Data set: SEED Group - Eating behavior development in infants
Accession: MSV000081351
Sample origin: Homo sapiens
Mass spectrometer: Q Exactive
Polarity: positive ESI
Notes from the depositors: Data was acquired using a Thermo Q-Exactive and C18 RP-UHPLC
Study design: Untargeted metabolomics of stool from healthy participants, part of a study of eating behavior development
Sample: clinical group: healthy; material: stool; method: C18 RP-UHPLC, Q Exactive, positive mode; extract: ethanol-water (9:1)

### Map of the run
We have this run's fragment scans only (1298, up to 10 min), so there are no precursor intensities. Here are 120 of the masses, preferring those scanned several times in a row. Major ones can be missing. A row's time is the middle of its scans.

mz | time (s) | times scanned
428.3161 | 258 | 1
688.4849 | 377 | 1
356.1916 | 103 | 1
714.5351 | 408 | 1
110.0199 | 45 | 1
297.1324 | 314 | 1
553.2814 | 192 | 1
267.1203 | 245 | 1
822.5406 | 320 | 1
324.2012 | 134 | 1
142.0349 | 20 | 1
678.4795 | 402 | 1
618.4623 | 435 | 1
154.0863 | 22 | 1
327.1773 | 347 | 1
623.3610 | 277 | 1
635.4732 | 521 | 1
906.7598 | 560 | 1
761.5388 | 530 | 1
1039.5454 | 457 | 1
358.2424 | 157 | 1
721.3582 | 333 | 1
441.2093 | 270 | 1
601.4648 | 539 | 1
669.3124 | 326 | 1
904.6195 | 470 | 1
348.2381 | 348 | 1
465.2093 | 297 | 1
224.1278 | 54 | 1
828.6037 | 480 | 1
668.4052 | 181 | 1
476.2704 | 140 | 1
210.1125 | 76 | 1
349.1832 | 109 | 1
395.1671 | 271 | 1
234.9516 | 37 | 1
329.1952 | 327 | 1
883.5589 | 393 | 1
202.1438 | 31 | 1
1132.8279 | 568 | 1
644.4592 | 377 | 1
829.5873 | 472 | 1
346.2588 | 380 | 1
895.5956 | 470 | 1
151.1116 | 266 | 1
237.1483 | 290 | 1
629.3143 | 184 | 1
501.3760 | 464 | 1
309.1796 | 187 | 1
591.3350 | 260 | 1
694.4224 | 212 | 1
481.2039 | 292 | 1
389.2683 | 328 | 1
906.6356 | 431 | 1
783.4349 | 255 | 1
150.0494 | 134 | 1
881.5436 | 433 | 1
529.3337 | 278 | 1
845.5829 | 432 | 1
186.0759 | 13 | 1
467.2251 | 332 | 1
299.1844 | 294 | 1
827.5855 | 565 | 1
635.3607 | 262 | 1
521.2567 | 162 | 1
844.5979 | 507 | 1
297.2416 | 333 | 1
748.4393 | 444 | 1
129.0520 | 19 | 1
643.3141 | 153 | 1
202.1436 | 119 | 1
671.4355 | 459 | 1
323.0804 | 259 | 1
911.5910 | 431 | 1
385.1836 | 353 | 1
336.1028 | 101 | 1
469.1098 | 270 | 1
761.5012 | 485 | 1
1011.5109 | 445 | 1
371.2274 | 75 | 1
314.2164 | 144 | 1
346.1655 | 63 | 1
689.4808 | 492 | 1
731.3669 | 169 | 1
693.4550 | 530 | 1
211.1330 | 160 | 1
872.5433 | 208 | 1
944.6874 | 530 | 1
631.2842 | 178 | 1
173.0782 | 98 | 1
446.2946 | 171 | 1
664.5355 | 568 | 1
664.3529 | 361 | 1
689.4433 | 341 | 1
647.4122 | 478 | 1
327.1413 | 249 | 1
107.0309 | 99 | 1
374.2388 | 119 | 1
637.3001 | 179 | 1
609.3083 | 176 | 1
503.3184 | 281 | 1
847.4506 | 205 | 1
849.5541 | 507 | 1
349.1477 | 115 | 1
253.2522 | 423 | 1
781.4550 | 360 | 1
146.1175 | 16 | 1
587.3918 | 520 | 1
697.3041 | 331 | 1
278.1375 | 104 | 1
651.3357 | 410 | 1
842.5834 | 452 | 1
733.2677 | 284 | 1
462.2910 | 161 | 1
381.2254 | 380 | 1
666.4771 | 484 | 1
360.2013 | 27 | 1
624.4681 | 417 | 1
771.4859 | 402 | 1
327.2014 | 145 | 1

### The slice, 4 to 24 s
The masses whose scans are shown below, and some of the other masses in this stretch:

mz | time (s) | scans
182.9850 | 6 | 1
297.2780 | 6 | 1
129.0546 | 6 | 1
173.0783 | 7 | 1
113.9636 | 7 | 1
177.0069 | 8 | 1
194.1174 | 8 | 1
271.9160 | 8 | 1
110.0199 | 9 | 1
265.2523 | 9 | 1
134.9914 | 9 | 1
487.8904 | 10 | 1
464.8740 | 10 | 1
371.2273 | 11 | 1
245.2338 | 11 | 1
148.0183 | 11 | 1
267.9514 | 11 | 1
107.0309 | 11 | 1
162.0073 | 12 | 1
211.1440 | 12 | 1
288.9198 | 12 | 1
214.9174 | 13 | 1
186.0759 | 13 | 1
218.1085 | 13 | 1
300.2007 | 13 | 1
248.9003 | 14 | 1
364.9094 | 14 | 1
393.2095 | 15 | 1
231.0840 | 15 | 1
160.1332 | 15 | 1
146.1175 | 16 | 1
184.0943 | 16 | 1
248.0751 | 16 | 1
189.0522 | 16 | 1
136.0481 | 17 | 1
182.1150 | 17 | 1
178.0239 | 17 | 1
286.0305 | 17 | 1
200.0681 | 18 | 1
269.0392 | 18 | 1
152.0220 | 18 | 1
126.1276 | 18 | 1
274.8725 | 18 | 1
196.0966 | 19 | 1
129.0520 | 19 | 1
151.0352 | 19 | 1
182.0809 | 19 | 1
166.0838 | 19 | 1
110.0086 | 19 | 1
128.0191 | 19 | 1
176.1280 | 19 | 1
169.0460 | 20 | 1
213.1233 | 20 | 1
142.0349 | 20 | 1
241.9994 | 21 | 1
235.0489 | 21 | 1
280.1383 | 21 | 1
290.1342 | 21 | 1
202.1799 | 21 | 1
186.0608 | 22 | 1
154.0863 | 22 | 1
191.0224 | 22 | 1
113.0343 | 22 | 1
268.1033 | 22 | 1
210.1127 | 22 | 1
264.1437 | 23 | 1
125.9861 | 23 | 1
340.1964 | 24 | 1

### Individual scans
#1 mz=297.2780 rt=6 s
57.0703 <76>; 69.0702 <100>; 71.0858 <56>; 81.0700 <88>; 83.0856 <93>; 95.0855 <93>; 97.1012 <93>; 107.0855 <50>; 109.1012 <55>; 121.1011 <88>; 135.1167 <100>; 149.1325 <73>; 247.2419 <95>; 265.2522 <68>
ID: A weak lead: FA 18:1 methyl ester, C19H36O2, [M+H]+. Estimated probability 0.65.
Peak formulas, by exact mass: 57.0703 = C4H9+ | 69.0702 = C5H9+ | 71.0858 = C5H11+ | 81.0700 = C6H9+ | 83.0856 = C6H11+ | 95.0855 = C7H11+ | 97.1012 = C7H13+ | 107.0855 = C8H11+ | 109.1012 = C8H13+ | 121.1011 = C9H13+ | 135.1167 = C10H15+ | 149.1325 = C11H17+ | 247.2419 = C18H31+ | 265.2522 = C18H33O+ (loss of CH4O)

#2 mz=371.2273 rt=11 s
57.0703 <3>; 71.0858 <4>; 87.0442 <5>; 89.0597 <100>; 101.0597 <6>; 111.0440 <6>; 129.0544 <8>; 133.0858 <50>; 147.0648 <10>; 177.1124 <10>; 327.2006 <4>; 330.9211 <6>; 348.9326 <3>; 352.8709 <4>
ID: Likely Octaethylene glycol, OCCOCCOCCOCCOCCOCCOCCOCCO (C16H34O9, [M+H]+). Estimated probability 0.88. Likely class: Organooxygen compounds.
Peak formulas, by exact mass: 87.0442 = C4H7O2+ | 89.0597 = C4H9O2+ | 101.0597 = C5H9O2+ | 111.0440 = C6H7O2+ | 129.0544 = C6H9O3+ | 147.0648 = C6H11O4+ | 177.1124 = C8H17O4+ | 327.2006 = C14H31O8+ (loss of C2H4O)
Candidates for C16H34O9 [M+H]+, with the chance of each: 0.88 Octaethylene glycol, OCCOCCOCCOCCOCCOCCOCCOCCO | 0.12 not listed

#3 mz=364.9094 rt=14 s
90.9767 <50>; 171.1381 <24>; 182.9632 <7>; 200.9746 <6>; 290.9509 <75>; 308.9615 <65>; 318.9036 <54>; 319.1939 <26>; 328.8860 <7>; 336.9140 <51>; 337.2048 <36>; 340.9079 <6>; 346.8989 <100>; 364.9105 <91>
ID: Reads as inorganic or metal-containing ion. Estimated probability 0.80.

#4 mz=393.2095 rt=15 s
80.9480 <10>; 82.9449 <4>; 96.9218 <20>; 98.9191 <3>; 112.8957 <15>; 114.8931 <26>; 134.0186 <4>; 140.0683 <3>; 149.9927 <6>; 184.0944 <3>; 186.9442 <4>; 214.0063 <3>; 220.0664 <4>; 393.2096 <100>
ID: Elutes with scan 2, and together they fit one molecule, C16H34O9, as [M+H]+ there and [M+Na]+ here. The ion is then C16H34NaO9+.

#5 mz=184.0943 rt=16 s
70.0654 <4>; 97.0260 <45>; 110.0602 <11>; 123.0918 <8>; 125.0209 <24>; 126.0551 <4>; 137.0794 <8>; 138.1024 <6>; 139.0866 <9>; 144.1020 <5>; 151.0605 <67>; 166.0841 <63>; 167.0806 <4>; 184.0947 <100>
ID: Ion C7H15NNaO3+, likely [M+Na]+ of C7H15NO3; structure open. Estimated probability 0.77. Likely class: Carboxylic acids and derivatives.
Peak formulas, by exact mass: 70.0654 = C4H8N+ | 97.0260 = C3H6NaO2+ (loss of C4H9NO) | 110.0602 = C6H8NO+ | 125.0209 = C4H6NaO3+ (loss of C3H9N) | 144.1020 = C7H14NO2+ (loss of HNaO) | 166.0841 = C7H13NNaO2+ (loss of H2O) | 184.0947 = C7H15NNaO3+ (precursor)

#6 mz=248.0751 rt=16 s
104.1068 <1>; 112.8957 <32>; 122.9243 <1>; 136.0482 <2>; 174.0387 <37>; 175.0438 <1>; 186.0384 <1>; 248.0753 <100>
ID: [M+Na]+ of C8H11N5O3; best candidate, uncertain: Acyclovir, Nc1nc(O)c2ncn(COCCO)c2n1. Estimated probability 0.65. Likely class: Imidazopyrimidines.
Peak formulas, by exact mass: 136.0482 = C4H7N3NaO+ | 174.0387 = C5H5N5NaO+ (loss of C3H6O2) | 248.0753 = C8H11N5NaO3+ (precursor)
Candidates for C8H11N5O3 [M+Na]+, with the chance of each: 0.65 Acyclovir, Nc1nc(O)c2ncn(COCCO)c2n1 | 0.04 2-amino-7-(2-hydroxyethoxymethyl)-1H-purin-6-one, Nc1nc2ncn(COCCO)c2c(=O)[nH]1 | 0.31 not listed

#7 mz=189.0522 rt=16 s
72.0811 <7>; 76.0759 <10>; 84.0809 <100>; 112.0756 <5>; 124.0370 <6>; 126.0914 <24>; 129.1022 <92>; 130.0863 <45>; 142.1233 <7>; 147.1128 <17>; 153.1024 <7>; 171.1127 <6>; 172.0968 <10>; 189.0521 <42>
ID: By mass alone: 84.0809 C5H10N+, 72.0811 C4H10N+. Often a marker: 84.0809 (lysine or pipecolate immonium); isomers are possible.

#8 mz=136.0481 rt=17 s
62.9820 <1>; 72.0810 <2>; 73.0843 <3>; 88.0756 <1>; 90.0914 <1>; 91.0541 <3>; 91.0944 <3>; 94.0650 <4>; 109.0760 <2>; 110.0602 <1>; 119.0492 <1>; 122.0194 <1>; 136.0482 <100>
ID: Composition C4H7N3NaO+; not identified further. Another ion of the same compound would help confirm this.

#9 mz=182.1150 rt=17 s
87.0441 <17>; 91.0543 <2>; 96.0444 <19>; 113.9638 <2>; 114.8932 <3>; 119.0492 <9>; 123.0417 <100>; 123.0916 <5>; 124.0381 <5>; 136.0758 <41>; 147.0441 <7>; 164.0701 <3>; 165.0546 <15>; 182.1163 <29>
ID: Ion formula probably C8H17NNaO2+. Estimated probability 0.76.
Peak formulas, by exact mass: 87.0441 = C4H7O2+ (loss of C4H10NNa) | 123.0417 = C5H8NaO2+ (loss of C3H9N) | 182.1163 = C8H17NNaO2+ (precursor)

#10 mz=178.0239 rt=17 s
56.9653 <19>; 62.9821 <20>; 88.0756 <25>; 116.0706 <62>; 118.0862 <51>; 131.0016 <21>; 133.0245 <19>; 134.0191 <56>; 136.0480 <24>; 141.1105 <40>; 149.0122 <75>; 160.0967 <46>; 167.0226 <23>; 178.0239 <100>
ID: No confident match or formula.

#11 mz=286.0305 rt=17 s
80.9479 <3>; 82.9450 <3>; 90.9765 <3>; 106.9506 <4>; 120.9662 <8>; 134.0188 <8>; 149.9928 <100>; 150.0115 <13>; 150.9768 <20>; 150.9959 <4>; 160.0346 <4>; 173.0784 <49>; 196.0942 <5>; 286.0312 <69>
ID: Ion formula probably C8H10KN5NaO3+. Another ion of the same compound would help confirm this. Estimated probability 0.78.
Peak formulas, by exact mass: 150.9768 = C3H2KN3O2+• | 286.0312 = C8H10KN5NaO3+ (precursor)

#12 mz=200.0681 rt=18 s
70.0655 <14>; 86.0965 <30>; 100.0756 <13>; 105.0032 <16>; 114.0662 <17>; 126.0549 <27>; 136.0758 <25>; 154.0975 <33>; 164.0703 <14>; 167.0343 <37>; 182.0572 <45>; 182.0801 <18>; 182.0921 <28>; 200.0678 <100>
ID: Appears at about the same time as scan 5, and the two masses fit one molecule, C7H15NO3, as [M+Na]+ there and [M+K]+ here. That would make the ion C7H15KNO3+.

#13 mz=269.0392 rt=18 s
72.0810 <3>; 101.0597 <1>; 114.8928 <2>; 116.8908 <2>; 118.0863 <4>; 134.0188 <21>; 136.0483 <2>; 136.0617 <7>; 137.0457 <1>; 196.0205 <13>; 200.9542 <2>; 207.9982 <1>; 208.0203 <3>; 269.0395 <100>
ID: Unknown.

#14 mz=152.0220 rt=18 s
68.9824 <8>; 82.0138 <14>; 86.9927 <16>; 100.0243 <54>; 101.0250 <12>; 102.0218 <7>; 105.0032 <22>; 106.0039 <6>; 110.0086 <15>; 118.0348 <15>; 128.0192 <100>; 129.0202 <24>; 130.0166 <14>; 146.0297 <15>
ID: Neutral losses: H2S to 118.0348.

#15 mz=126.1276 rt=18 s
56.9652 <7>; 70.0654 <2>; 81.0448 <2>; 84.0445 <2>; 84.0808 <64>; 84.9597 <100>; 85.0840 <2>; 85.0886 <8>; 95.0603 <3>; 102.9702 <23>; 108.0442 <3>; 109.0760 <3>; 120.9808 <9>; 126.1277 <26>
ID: Composition C8H16N+; not identified further. Much of the strong signal is not assigned to this ion.

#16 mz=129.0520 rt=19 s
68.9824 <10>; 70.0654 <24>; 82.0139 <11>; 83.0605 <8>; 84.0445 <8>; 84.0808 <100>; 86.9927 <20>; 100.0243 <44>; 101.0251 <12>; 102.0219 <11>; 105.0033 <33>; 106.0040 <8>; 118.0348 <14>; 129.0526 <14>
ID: By mass alone: 84.0445 C4H6NO+, 83.0605 C4H7N2+.

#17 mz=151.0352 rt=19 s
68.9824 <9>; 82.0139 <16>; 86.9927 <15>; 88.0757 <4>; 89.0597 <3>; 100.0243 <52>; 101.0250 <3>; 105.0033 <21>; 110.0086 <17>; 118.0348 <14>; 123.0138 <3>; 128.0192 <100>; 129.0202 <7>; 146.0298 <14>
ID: Likely magnesium adduct ion: MgC5H7N2O2+. Estimated probability 0.79.

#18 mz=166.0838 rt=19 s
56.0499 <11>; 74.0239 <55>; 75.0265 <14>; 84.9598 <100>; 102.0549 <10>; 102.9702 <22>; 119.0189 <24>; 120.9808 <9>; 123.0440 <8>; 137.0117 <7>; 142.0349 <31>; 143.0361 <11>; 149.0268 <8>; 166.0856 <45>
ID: Ion formula probably C7H13NNaO2+. Another ion of the same compound would help confirm this. Much of the strong signal is not assigned to this ion.

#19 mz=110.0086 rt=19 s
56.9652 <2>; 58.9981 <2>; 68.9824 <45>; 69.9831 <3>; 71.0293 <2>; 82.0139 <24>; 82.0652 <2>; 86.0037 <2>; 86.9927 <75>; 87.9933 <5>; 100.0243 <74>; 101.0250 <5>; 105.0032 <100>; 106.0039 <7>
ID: Likely magnesium adduct ion: MgC3H4NO2+. Estimated probability 0.96.

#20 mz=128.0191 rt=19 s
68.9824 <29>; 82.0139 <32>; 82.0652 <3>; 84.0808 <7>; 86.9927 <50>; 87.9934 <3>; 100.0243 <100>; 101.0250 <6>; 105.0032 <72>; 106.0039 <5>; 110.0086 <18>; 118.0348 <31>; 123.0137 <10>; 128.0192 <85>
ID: Likely magnesium adduct ion: MgC3H6NO3+. Estimated probability 0.73.

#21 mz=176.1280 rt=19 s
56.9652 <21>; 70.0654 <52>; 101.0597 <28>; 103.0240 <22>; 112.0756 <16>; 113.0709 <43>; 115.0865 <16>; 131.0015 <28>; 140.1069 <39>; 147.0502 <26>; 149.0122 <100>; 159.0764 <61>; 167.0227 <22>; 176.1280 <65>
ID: Composition C8H18NO3+; not identified further. This scan alone may not settle the call. Much of the strong signal is not assigned to this ion.

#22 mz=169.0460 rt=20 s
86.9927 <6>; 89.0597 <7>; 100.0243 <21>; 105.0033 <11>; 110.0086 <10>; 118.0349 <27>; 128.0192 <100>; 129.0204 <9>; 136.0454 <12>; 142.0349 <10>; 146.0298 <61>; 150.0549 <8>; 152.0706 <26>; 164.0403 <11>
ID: Likely magnesium adduct ion: MgC5H9N2O3+. Estimated probability 0.93.

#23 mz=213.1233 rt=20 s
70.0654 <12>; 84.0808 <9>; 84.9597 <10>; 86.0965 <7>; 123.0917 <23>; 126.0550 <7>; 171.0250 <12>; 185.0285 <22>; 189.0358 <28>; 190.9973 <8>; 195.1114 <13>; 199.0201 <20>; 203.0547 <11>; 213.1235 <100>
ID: Ion formula probably C10H17N2O3+.

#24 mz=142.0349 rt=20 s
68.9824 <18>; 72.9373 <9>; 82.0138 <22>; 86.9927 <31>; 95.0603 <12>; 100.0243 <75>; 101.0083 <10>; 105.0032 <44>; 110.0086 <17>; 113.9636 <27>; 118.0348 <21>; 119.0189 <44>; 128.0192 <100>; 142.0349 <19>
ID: Neutral losses: CH4O to 110.0086, C2H2O to 100.0243, C2H4O2 to 82.0138.

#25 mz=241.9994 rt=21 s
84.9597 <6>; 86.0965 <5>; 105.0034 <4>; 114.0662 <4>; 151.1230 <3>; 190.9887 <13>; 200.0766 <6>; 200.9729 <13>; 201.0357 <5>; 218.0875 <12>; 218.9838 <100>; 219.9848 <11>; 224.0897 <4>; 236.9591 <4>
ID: Reads as inorganic or metal-containing ion. This scan alone may not settle the call. Estimated probability 0.78.

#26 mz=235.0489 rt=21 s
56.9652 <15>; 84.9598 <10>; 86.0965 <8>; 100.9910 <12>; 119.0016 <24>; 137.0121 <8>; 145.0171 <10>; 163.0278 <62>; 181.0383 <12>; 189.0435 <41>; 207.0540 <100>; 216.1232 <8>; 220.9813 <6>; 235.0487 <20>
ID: Reads as metal adduct ion. Estimated probability 0.90.

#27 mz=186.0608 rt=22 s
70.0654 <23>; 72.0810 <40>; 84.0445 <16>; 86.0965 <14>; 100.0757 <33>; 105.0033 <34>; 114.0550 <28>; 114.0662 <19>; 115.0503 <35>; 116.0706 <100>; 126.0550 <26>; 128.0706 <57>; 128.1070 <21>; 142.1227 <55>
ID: By mass alone: 116.0706 C5H10NO2+.

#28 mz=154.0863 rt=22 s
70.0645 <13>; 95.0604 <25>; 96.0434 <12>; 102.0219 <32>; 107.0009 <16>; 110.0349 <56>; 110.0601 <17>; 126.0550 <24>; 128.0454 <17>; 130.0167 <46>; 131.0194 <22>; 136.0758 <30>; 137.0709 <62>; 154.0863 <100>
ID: Composition C8H12NO2+; not identified further. This scan alone may not settle the call.

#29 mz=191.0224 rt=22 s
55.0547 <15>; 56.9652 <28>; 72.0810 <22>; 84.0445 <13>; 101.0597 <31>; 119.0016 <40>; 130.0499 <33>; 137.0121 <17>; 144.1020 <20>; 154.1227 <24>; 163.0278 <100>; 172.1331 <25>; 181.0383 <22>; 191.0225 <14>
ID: Likely calcium adduct ion: CaC5H11O5+. This scan alone may not settle the call. Estimated probability 0.92.

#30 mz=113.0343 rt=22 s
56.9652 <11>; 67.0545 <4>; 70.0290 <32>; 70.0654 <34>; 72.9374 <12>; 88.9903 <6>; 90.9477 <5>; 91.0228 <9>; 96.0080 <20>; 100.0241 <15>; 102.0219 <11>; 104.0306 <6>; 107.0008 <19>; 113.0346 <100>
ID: Ion C4H5N2O2+, likely [M+H]+ of C4H4N2O2; structure open.

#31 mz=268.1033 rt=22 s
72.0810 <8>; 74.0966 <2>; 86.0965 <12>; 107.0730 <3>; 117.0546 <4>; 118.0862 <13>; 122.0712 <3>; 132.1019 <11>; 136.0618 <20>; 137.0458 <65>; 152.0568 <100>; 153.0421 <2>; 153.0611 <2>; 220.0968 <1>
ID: Likely Adenosine, Nc1ncnc2c1ncn2C1OC(CO)C(O)C1O (C10H13N5O4, [M+H]+). Estimated probability 0.74. Likely class: Purine nucleosides.
Peak formulas, by exact mass: 72.0810 = C4H10N+ | 136.0618 = C5H6N5+ protonated adenine | 137.0458 = C5H5N4O+ | 152.0568 = C5H6N5O+
Candidates for C10H13N5O4 [M+H]+, with the chance of each: 0.74 Adenosine, Nc1ncnc2c1ncn2C1OC(CO)C(O)C1O | 0.26 not listed

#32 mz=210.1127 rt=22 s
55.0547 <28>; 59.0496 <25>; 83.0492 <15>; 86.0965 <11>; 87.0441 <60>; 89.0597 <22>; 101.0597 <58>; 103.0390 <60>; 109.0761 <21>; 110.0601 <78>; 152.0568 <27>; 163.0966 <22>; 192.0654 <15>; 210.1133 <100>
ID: Ion C11H16NO3+, likely [M+H]+ of C11H15NO3; structure open. Estimated probability 0.84.
Peak formulas, by exact mass: 55.0547 = C4H7+ | 59.0496 = C3H7O+ | 83.0492 = C5H7O+ | 86.0965 = C5H12N+ | 87.0441 = C4H7O2+ | 101.0597 = C5H9O2+ | 103.0390 = C4H7O3+ | 110.0601 = C6H8NO+ | 210.1133 = C11H16NO3+ (precursor)
Candidates for C11H15NO3 [M+H]+, with the chance of each: 0.06 5-(2-methyl-6-oxo-1-pyridinyl)pentanoic acid, Cc1cccc(=O)n1CCCCC(=O)O | 0.05 5-(4-methyl-2-oxo-1-pyridinyl)pentanoic acid, Cc1ccn(CCCCC(=O)O)c(=O)c1 | 0.04 4-(4-hydroxyanilino)pentanoic acid, CC(CCC(=O)O)Nc1ccc(O)cc1 | 0.85 not listed

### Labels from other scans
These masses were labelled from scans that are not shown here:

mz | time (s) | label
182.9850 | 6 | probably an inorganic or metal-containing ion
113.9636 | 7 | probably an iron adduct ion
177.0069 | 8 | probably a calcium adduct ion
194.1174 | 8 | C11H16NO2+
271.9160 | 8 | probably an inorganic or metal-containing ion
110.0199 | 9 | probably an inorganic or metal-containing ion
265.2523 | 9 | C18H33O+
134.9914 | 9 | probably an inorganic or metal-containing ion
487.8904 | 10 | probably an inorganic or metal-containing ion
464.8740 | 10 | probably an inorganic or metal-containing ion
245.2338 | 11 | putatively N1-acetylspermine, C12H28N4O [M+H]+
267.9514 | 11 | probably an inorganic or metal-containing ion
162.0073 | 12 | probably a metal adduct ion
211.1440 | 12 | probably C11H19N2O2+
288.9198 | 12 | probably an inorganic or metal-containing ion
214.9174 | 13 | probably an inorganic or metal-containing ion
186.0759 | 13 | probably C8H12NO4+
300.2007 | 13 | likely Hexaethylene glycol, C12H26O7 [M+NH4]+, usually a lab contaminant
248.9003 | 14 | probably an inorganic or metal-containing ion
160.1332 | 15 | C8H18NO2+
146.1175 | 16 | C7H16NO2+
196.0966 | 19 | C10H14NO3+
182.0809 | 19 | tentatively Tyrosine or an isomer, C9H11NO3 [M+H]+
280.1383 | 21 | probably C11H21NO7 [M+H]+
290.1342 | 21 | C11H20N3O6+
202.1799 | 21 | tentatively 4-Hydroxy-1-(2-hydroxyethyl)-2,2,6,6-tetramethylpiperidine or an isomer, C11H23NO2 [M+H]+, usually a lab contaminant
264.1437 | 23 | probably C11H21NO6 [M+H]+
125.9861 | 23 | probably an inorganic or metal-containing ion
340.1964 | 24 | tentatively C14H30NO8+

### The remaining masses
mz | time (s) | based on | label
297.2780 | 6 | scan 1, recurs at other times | tentatively FA 18:1 methyl ester, C19H36O2 [M+H]+ (perhaps background, or a peak's tail)
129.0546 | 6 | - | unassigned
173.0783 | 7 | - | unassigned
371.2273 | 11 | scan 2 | likely Octaethylene glycol, C16H34O9 [M+H]+, usually a lab contaminant
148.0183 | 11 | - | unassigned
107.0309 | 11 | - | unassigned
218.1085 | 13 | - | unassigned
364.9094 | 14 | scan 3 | probably an inorganic or metal-containing ion
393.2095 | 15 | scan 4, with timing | probably [M+Na]+ of the molecule that gives 371.2273 (likely Octaethylene glycol), usually a lab contaminant
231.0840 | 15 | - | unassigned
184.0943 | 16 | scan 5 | probably C7H15NO3 [M+Na]+
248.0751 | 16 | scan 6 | tentatively Acyclovir, C8H11N5O3 [M+Na]+
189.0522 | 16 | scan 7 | unassigned
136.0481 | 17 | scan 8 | probably C4H7N3NaO+
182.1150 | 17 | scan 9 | tentatively C8H17NNaO2+
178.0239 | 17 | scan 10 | unassigned
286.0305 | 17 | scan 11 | tentatively C8H10KN5NaO3+
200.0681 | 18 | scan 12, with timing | probably [M+K]+ of the molecule that gives 184.0943 (C7H15NO3)
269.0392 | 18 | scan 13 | unassigned
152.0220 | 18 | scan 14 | unassigned
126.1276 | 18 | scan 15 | probably C8H16N+ (the spectrum may be mixed)
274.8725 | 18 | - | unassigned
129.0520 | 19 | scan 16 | unassigned
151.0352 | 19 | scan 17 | probably a magnesium adduct ion
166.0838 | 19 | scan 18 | tentatively C7H13NNaO2+ (the spectrum may be mixed)
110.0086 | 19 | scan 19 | probably a magnesium adduct ion
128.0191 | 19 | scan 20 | probably a magnesium adduct ion
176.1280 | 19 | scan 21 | probably C8H18NO3+ (the spectrum may be mixed)
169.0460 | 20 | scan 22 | probably a magnesium adduct ion
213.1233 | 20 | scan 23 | tentatively C10H17N2O3+
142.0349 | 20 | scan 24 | unassigned
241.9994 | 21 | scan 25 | probably an inorganic or metal-containing ion
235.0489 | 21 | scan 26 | probably a metal adduct ion
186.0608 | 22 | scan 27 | unassigned
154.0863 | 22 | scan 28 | probably C8H12NO2+
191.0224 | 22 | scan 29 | probably a calcium adduct ion
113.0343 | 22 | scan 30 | probably C4H4N2O2 [M+H]+
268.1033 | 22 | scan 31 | likely Adenosine, C10H13N5O4 [M+H]+
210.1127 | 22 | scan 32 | probably C11H15NO3 [M+H]+

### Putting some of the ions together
- At 11 s, 2 masses probably come from one molecule, likely Octaethylene glycol (C16H34O9), usually a lab contaminant: 371.2273 [M+H]+ and 393.2095 [M+Na]+.
- At 16 s, 2 masses probably come from one molecule, C7H15NO3: 184.0943 [M+Na]+ and 200.0681 [M+K]+.